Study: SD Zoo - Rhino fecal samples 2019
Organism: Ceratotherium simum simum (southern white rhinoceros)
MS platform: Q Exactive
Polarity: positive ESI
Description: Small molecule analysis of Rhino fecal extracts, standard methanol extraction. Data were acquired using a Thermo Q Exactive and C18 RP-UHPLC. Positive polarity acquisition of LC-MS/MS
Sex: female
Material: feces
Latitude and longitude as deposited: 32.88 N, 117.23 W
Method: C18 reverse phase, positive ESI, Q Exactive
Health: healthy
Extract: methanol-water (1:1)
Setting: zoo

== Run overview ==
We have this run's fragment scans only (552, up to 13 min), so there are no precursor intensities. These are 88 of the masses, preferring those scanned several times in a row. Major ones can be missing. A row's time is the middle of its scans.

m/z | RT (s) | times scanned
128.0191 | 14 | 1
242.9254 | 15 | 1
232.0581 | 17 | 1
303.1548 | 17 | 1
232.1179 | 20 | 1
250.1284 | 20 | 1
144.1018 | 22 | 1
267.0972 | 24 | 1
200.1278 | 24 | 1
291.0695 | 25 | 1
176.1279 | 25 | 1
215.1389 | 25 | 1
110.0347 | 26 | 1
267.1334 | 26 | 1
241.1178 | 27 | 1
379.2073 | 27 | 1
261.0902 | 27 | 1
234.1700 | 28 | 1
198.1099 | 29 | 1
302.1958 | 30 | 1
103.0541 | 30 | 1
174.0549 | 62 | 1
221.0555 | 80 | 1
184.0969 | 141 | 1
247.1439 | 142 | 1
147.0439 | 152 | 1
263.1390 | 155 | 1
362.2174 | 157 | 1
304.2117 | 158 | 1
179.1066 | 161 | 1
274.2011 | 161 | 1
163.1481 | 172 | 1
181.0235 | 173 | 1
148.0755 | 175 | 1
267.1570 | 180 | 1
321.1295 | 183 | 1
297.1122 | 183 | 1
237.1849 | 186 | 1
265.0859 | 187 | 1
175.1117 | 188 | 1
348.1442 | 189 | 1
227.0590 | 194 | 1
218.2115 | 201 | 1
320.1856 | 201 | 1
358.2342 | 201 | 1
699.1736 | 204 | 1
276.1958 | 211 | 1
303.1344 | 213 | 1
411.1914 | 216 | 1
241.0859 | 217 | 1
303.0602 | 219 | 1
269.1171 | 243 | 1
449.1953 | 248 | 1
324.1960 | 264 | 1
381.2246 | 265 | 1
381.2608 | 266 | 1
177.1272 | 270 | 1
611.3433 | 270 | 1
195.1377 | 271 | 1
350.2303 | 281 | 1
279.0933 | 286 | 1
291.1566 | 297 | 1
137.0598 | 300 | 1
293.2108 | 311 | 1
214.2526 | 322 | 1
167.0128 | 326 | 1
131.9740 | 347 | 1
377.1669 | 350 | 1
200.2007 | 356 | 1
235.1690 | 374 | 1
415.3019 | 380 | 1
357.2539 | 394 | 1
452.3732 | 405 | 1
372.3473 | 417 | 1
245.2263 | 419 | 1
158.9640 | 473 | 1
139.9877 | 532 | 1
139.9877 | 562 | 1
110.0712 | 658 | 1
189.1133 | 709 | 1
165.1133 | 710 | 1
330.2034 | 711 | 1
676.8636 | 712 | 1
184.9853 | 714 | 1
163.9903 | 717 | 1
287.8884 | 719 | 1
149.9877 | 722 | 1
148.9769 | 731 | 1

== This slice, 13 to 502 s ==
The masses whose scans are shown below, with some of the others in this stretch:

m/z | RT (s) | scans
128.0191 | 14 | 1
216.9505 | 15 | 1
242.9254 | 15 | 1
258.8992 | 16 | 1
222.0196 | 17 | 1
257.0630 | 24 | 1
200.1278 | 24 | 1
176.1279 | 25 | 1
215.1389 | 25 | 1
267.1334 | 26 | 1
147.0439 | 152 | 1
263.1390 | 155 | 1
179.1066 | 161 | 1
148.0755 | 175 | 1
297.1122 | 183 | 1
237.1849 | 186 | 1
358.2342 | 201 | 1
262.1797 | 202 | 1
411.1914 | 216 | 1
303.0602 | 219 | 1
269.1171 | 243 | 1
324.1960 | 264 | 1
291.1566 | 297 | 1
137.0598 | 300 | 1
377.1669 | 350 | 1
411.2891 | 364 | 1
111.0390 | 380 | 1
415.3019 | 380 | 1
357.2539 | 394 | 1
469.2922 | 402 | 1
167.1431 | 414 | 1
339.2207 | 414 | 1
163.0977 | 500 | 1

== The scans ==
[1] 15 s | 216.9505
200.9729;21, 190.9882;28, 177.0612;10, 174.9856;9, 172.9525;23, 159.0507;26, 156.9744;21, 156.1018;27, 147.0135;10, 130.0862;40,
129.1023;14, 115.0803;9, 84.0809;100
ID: No confident formula. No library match.

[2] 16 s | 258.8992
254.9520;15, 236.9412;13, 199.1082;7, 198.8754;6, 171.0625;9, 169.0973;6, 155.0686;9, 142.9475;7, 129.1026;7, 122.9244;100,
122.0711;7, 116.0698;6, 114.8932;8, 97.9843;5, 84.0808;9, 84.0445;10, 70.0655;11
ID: No confident formula. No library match.

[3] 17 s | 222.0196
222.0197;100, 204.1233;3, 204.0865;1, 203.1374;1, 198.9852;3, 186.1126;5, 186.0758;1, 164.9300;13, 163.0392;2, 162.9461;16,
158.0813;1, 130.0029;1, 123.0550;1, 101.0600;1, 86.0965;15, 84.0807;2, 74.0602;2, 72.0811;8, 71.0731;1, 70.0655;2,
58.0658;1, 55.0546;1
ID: Tentative composition C5H13KNO4S+. The call may need more than this one scan.
Possible structures for C5H13NO4S [M+K]+ (probability):
choline sulfate, C[N+](C)(C)CCOS(=O)(=O)[O-] (0.46)
none of these (0.54)
Peaks:
55.0546 = C4H7+
58.0658 = C3H8N+ (loss of C2H5KO4S)
70.0655 = C4H8N+
72.0811 = C4H10N+ (loss of CH3KO4S)
74.0602 = C3H8NO+ (loss of C2H5KO3S)
84.0807 = C5H10N+
86.0965 = C5H12N+ (loss of HKO4S)
101.0600 = C5H9O2+
162.9461 = C2H4KO4S+ (loss of C3H9N)
222.0197 = C5H13KNO4S+ (precursor)

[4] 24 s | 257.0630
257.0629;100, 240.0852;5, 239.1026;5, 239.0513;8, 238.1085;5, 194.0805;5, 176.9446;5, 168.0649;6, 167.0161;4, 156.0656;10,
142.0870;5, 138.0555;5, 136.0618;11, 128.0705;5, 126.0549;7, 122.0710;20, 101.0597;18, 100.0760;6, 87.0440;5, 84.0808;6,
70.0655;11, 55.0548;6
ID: Fragments with one fitting formula: 126.0549 C6H8NO2+, 122.0710 C6H8N3+, 101.0597 C5H9O2+, 87.0440 C4H7O2+, 70.0655 C4H8N+. No confident formula. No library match.

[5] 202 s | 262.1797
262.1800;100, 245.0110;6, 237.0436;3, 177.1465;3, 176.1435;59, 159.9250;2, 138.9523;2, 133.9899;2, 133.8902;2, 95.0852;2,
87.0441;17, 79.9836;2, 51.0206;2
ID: Ion C16H24NO2+, likely [M+H]+ of C16H23NO2; structure open. This scan alone may not settle the call.
Possible structures for C16H23NO2 [M+H]+ (probability):
Properidine, CC(C)OC(=O)C1(c2ccccc2)CCN(C)CC1 (0.20)
none of these (0.80)
Peaks:
87.0441 = C4H7O2+ (loss of C12H17N)
95.0852 = C7H11+ (loss of C9H13NO2)
176.1435 = C12H18N+ (loss of C4H6O2)
262.1800 = C16H24NO2+ (precursor)

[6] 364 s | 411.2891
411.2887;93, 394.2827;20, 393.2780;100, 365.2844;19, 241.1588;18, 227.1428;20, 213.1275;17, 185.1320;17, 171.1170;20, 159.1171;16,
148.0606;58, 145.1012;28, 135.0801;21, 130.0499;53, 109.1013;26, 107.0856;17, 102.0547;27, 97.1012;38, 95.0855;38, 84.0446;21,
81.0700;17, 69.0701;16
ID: The ion is C27H39O3+. This scan alone may not settle the call.
Peaks:
69.0701 = C5H9+
81.0700 = C6H9+
95.0855 = C7H11+
97.1012 = C7H13+
107.0856 = C8H11+
109.1013 = C8H13+
135.0801 = C9H11O+
145.1012 = C11H13+
159.1171 = C12H15+
171.1170 = C13H15+
185.1320 = C14H17+
213.1275 = C15H17O+ (loss of C12H22O2)
227.1428 = C16H19O+ (loss of C11H20O2)
241.1588 = C17H21O+ (loss of C10H18O2)
365.2844 = C26H37O+ (loss of CH2O2)
393.2780 = C27H37O2+ (loss of H2O)
411.2887 = C27H39O3+ (precursor)

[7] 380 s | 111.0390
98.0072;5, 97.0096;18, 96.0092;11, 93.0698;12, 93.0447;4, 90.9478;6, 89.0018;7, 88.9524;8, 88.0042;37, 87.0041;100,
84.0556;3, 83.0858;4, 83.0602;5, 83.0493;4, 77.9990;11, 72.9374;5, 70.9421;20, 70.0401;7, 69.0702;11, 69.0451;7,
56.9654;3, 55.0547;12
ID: No confident formula. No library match.

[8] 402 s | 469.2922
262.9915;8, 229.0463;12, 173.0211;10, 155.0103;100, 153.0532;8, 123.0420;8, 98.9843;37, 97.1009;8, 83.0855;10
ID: A weak lead: LPG O-16:1, C22H45O8P, [M+H]+.
Peaks:
83.0855 = C6H11+
97.1009 = C7H13+
98.9843 = H4O4P+
155.0103 = C3H8O5P+
173.0211 = C3H10O6P+
229.0463 = C6H14O7P+

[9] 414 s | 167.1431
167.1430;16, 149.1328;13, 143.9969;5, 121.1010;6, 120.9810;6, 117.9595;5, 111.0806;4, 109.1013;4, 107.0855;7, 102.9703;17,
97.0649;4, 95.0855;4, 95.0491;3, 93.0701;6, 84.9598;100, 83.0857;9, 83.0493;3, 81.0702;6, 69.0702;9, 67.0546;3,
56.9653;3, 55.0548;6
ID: The ion is C11H19O+. Much of the strong signal is not assigned to this ion.

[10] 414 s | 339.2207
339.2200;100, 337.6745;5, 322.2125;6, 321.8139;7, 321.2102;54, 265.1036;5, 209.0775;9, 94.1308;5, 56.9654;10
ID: Precursor loses H2O to 321.2102. Formula candidates: C17H31N4OS+ 0.33. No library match.

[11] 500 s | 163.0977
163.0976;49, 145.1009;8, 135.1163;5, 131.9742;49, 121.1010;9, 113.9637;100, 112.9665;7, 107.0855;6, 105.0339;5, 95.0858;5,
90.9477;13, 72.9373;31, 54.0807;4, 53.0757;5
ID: Tentative composition C8H11N4+. The call may need more than this one scan. Much of the strong signal is not assigned to this ion.

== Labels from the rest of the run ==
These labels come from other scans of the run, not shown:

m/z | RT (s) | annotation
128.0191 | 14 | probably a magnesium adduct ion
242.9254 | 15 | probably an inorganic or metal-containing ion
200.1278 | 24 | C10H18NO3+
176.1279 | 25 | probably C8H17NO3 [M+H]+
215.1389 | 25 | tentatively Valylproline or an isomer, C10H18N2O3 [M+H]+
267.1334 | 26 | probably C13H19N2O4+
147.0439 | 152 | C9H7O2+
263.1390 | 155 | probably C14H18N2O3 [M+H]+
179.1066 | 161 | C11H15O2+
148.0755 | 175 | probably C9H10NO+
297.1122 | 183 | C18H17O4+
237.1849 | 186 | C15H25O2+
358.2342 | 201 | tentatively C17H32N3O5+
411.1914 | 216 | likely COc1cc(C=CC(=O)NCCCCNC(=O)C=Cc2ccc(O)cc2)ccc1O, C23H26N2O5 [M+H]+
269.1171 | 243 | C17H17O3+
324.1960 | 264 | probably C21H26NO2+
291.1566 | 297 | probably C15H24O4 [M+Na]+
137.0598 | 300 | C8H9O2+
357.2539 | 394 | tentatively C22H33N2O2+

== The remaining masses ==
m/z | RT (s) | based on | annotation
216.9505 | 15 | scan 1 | not assigned
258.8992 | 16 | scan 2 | not assigned
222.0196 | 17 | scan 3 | tentatively C5H13KNO4S+
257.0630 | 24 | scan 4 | not assigned
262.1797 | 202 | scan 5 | probably C16H23NO2 [M+H]+
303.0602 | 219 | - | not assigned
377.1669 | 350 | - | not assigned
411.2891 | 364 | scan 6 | probably C27H39O3+
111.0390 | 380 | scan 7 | not assigned
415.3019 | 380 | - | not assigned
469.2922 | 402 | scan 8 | tentatively LPG O-16:1, C22H45O8P [M+H]+
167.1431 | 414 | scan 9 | probably C11H19O+ (the spectrum may be mixed)
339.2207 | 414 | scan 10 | not assigned
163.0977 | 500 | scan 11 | tentatively C8H11N4+ (the spectrum may be mixed)